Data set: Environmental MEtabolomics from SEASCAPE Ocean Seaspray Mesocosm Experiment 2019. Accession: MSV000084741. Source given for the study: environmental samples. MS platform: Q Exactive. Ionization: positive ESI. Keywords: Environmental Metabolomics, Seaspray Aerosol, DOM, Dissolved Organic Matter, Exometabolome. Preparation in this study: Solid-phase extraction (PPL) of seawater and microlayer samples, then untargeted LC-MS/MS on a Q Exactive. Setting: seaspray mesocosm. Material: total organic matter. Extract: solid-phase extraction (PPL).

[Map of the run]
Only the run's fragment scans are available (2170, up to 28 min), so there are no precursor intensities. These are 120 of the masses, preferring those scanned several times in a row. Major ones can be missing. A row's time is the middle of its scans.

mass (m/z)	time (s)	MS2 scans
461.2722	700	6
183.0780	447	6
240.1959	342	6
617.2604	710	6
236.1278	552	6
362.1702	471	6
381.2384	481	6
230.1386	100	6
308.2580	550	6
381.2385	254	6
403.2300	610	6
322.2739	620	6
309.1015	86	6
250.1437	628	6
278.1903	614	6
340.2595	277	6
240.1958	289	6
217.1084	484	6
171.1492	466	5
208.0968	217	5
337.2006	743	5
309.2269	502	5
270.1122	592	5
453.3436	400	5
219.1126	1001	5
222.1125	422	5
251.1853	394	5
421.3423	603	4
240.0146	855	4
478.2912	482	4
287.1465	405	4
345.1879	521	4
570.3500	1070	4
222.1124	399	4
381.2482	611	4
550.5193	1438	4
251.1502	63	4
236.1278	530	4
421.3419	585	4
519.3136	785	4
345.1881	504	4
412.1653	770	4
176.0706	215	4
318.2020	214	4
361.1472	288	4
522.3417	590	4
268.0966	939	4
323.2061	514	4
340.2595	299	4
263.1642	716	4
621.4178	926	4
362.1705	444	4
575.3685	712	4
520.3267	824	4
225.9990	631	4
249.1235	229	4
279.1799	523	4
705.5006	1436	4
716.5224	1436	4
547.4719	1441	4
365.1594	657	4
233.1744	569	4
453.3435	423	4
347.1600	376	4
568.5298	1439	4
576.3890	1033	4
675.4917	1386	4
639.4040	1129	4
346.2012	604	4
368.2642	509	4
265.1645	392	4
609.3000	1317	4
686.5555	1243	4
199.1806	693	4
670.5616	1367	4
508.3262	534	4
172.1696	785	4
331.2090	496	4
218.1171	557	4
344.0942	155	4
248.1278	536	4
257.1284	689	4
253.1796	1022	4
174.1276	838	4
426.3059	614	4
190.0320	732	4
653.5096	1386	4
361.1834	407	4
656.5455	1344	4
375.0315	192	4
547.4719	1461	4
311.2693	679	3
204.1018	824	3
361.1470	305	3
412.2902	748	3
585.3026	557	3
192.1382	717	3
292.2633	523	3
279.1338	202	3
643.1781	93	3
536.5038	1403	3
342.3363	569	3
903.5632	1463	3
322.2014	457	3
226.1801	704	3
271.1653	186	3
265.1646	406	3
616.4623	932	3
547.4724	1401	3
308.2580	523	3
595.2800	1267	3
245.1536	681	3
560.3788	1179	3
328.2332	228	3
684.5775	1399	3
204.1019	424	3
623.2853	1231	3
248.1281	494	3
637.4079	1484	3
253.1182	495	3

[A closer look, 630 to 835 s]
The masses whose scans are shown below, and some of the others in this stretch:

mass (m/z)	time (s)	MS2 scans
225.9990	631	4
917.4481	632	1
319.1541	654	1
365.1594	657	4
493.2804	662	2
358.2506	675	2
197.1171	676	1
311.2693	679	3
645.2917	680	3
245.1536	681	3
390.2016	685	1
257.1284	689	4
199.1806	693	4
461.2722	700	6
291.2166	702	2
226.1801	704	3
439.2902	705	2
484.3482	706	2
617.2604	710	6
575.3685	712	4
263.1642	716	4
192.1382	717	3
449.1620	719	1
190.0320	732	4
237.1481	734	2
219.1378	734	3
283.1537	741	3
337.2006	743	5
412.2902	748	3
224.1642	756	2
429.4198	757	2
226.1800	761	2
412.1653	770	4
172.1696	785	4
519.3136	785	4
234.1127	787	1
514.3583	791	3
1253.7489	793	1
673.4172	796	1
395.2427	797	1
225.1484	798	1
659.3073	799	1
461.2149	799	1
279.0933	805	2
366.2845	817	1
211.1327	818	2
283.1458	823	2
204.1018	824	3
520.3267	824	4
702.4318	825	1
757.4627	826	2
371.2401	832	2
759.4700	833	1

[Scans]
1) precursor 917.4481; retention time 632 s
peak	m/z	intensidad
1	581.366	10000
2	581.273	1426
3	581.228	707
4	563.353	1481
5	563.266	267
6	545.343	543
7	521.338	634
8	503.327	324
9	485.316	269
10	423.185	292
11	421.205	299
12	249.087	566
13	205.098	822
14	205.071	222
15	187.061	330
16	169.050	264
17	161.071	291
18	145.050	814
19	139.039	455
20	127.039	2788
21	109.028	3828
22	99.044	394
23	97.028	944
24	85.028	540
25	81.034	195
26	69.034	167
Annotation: Fragments with one fitting formula: 145.050 C6H9O4+, 127.039 C6H7O3+, 109.028 C6H5O2+, 97.028 C5H5O2+, 85.028 C4H5O2+.

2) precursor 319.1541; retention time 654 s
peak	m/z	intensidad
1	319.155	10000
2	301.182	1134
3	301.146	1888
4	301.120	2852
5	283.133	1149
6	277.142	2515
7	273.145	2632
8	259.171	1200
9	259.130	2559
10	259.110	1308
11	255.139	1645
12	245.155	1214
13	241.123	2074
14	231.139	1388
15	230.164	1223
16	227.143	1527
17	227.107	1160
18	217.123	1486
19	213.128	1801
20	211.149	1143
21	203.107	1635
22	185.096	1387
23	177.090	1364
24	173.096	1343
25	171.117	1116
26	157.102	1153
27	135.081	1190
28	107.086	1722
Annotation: The ion is C18H23O5+.
Assigned peaks:
107.086 C8H11+
135.081 C9H11O+
157.102 C12H13+
171.117 C13H15+
173.096 C12H13O+
177.090 C11H13O2+
185.096 C13H13O+
203.107 C13H15O2+
211.149 C16H19+
213.128 C15H17O+
217.123 C14H17O2+
227.107 C15H15O2+ (C3H8O3 lost)
227.143 C16H19O+ (C2H4O4 lost)
231.139 C15H19O2+ (C3H4O3 lost)
241.123 C16H17O2+ (C2H6O3 lost)
283.133 C18H19O3+ (2 H2O lost)
319.155 C18H23O5+ (precursor)

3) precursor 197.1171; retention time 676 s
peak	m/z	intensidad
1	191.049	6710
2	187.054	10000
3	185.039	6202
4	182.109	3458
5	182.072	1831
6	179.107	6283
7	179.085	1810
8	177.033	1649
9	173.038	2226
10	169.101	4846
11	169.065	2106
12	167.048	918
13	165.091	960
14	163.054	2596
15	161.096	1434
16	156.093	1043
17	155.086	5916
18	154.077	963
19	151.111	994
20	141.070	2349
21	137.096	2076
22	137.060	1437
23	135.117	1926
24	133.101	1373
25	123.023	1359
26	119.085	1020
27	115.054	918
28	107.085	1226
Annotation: The ion is C11H17O3+.

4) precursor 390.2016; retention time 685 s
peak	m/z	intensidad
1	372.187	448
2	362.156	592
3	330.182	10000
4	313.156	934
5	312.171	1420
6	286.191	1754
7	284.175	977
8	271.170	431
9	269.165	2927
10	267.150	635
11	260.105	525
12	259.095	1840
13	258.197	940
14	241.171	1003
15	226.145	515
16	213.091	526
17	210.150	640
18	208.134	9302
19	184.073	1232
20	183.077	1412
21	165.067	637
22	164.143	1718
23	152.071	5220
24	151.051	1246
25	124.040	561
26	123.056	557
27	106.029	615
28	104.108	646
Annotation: Mass differences fit C2H4O2 to 330.182. Fragments with one fitting formula: 164.143 C11H18N+, 152.071 C8H10NO2+, 124.040 C6H6NO2+. Candidate ion formulas, none certain: C20H28N3O5+, score 0.10.

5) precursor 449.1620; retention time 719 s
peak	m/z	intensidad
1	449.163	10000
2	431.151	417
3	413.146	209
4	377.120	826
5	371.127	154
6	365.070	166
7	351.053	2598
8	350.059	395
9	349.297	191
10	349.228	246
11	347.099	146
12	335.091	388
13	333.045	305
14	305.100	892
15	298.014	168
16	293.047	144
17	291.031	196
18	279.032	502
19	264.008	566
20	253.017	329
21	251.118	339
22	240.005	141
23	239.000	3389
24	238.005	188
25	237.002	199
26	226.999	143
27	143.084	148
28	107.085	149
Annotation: Mass differences fit H2O to 431.151.

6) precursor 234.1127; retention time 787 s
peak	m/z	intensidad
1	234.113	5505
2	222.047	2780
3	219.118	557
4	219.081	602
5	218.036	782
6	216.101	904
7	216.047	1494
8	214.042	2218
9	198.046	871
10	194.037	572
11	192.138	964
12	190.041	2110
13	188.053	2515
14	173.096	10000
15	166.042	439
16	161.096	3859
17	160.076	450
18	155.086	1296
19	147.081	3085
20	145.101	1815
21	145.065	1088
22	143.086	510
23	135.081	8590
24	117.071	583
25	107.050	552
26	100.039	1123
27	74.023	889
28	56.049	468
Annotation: Likely formula C13H15NO3 ([M+H]+, ion C13H16NO3+). Class: Phenol ethers.
Assigned peaks:
56.049 C3H6N+
74.023 C2H4NO2+
100.039 C4H6NO2+
107.050 C7H7O+
117.071 C9H9+
135.081 C9H11O+ (C4H5NO2 lost)
143.086 C11H11+ (C2H5NO3 lost)
145.065 C10H9O+ (C3H7NO2 lost)
145.101 C11H13+ (C2H3NO3 lost)
147.081 C10H11O+ (C3H5NO2 lost)
155.086 C12H11+ (CH5NO3 lost)
160.076 C10H10NO+ (C3H6O2 lost)
161.096 C11H13O+ (C2H3NO2 lost)
173.096 C12H13O+ (CH3NO2 lost)
234.113 C13H16NO3+ (precursor)

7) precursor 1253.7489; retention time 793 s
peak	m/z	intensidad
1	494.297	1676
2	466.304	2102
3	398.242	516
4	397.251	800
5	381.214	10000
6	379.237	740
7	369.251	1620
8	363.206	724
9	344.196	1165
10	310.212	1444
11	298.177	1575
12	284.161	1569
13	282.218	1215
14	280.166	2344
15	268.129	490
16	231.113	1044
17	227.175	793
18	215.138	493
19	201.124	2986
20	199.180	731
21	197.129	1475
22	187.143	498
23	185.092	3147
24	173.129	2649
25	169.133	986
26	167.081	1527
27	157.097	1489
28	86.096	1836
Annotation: Fragments with one fitting formula: 173.129 C8H17N2O2+, 167.081 C8H11N2O2+, 157.097 C7H13N2O2+, 86.096 C5H12N+. Possible markers: 86.096 (leucine or isoleucine immonium).

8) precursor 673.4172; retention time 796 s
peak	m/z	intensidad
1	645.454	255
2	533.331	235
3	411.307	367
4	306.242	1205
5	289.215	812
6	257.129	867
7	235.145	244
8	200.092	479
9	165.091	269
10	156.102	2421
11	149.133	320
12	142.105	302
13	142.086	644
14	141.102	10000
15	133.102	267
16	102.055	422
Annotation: Fragments with one fitting formula: 156.102 C8H14NO2+, 142.086 C7H12NO2+, 141.102 C7H13N2O+. Candidate ion formulas, none certain: C36H57N4O8+, score 0.10.

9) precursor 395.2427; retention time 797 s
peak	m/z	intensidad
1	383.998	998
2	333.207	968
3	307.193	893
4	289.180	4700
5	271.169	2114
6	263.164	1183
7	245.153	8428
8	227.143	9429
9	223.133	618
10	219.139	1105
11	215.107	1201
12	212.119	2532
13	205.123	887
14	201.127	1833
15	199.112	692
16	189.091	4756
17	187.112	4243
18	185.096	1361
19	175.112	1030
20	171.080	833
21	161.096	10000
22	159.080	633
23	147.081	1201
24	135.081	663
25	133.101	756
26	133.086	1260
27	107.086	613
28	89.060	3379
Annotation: Best ion formula, uncertain: C22H35O6+.
Assigned peaks:
107.086 C8H11+
133.101 C10H13+
135.081 C9H11O+
147.081 C10H11O+
159.080 C11H11O+
161.096 C11H13O+
171.080 C12H11O+
175.112 C12H15O+
185.096 C13H13O+
187.112 C13H15O+
189.091 C12H13O2+
199.112 C14H15O+
201.127 C14H17O+
205.123 C13H17O2+
212.119 C15H16O+•
215.107 C14H15O2+
223.133 C13H19O3+
245.153 C16H21O2+
263.164 C16H23O3+
289.180 C18H25O3+

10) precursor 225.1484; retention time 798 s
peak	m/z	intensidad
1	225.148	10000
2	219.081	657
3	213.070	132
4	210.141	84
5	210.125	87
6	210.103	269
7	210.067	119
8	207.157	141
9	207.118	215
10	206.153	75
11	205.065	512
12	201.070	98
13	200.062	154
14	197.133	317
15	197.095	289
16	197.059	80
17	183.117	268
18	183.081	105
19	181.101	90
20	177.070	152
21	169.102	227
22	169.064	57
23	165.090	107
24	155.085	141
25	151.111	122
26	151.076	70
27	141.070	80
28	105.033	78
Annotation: Best ion formula, uncertain: C13H21O3+. A better scan would help confirm this.

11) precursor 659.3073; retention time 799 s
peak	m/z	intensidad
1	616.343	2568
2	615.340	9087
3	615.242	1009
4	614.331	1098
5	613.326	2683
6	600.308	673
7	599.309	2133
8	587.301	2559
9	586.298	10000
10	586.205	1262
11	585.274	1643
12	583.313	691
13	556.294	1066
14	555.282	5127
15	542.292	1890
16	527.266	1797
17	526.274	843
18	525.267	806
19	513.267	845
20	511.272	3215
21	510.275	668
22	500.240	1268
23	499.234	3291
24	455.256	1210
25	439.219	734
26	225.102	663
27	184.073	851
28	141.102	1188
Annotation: The ion is C36H43N4O8+. A better scan would help confirm this.

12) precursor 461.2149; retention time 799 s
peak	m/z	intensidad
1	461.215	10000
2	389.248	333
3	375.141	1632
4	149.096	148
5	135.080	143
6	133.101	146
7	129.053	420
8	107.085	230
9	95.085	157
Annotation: Best ion formula, uncertain: C23H34NaO8+.
Assigned peaks:
95.085 C7H11+
107.085 C8H11+
129.053 C4H10NaO3+
133.101 C10H13+
135.080 C9H11O+
149.096 C10H13O+
375.141 C18H24NaO7+ (C5H10O lost)
461.215 C23H34NaO8+ (precursor)

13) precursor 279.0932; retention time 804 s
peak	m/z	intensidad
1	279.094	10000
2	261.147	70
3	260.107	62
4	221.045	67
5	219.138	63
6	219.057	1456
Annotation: Best ion formula, uncertain: C18H16OP+. A better scan would help confirm this.

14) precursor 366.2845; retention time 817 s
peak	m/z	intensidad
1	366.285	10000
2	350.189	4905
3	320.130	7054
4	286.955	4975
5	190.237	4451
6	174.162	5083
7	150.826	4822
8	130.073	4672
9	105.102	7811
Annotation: The ion is C18H40NO6+. A better scan would help confirm this.

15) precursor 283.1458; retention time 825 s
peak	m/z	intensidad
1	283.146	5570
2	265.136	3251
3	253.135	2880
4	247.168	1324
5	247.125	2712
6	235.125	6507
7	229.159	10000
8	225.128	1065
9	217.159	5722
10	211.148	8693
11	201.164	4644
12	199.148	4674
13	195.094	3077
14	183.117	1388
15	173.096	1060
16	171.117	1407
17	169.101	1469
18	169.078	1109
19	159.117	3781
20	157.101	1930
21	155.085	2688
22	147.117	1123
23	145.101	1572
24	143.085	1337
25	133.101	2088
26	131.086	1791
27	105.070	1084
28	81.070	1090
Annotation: Best ion formula, uncertain: C16H24ClO2+.
Assigned peaks:
81.070 C6H9+
105.070 C8H9+
131.086 C10H11+
133.101 C10H13+
143.085 C11H11+
145.101 C11H13+
147.117 C11H15+
155.085 C12H11+
159.117 C12H15+
169.078 C10H14Cl+
169.101 C13H13+
171.117 C13H15+
183.117 C14H15+
195.094 C12H16Cl+ (C4H8O2 lost)
199.148 C15H19+
201.164 C15H21+ (CH3ClO2 lost)
211.148 C16H19+
217.159 C15H21O+ (CH3ClO lost)
229.159 C16H21O+
235.125 C15H20Cl+ (CH4O2 lost)
247.125 C16H20Cl+ (2 H2O lost)
253.135 C15H22ClO+ (CH2O lost)
265.136 C16H22ClO+ (H2O lost)
283.146 C16H24ClO2+ (precursor)

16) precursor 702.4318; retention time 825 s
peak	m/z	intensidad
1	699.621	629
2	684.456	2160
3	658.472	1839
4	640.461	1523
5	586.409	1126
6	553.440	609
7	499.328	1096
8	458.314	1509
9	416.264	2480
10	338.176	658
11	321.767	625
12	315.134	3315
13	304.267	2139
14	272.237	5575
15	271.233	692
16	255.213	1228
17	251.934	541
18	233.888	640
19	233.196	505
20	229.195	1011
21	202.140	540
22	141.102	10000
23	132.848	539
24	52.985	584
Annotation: Likely formula C38H59N3O9 ([M+H]+, ion C38H60N3O9+). A better scan would help confirm this.
Assigned peaks:
141.102 C7H13N2O+
229.195 C17H25+
272.237 C19H30N+
315.134 C17H19N2O4+
338.176 C21H24NO3+
416.264 C21H38NO7+
458.314 C27H42N2O4+•
499.328 C30H45NO5+•
586.409 C35H56NO6+

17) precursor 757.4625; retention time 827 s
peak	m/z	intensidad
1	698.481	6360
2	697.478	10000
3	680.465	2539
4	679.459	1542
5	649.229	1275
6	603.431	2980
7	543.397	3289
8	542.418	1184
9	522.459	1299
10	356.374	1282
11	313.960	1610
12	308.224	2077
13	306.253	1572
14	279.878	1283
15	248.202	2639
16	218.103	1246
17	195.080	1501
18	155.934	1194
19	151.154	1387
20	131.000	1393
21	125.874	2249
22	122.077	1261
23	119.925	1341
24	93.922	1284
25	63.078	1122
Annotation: Best ion formula, uncertain: C42H65N2O10+. A better scan would help confirm this.

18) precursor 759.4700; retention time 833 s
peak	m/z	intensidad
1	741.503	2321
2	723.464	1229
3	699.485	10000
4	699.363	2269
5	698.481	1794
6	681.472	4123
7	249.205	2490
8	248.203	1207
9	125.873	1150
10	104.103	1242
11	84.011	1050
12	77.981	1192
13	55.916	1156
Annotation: Best ion formula, uncertain: C42H65N2O10+. The selected precursor is its M+2 isotope peak.

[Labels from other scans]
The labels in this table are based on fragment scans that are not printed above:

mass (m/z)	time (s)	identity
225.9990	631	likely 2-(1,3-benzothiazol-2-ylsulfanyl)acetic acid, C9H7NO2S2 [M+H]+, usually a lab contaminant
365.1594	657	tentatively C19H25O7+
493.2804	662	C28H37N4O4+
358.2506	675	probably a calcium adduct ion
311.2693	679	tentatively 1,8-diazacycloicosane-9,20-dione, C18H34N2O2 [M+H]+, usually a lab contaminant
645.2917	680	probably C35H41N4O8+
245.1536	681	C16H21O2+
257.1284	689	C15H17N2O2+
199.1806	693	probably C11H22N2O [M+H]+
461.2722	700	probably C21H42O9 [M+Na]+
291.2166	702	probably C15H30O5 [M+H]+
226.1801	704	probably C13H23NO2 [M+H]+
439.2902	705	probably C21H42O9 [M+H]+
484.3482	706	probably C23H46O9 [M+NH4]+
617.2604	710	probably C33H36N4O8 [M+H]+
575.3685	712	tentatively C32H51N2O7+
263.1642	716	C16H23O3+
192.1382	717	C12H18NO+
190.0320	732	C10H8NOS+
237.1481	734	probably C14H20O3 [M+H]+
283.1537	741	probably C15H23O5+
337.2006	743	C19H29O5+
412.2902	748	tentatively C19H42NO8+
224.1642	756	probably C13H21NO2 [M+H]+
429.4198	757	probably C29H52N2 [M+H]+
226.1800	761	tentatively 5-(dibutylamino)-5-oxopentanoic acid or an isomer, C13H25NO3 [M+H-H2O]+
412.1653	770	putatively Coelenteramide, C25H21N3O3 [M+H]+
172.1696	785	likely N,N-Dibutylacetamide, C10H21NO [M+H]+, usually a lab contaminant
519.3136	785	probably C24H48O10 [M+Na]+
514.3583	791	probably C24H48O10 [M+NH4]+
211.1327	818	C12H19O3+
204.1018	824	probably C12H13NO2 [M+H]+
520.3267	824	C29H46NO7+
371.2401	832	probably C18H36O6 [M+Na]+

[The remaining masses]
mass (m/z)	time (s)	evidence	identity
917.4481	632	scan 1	unknown
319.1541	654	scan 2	C18H23O5+
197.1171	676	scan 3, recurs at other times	probably C11H17O3+ (perhaps background, or a peak's tail)
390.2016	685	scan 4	unknown
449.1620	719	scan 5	unknown
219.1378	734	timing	probably [M+H-H2O]+ of the molecule that gives 237.1481 (C14H20O3)
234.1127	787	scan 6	probably C13H15NO3 [M+H]+
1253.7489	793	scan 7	unknown
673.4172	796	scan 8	unknown
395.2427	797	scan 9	tentatively C22H35O6+
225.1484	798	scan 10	tentatively C13H21O3+
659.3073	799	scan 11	probably C36H43N4O8+
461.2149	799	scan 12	tentatively C23H34NaO8+
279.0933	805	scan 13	tentatively C18H16OP+
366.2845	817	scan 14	probably C18H40NO6+
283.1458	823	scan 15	tentatively C16H24ClO2+
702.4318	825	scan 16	probably C38H59N3O9 [M+H]+
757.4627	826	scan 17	tentatively C42H65N2O10+
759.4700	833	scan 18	perhaps an isotope peak of C42H65N2O10+

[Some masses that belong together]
- At 734 s, 2 masses probably come from one molecule, C14H20O3: 237.1481 [M+H]+ and 219.1378 [M+H-H2O]+.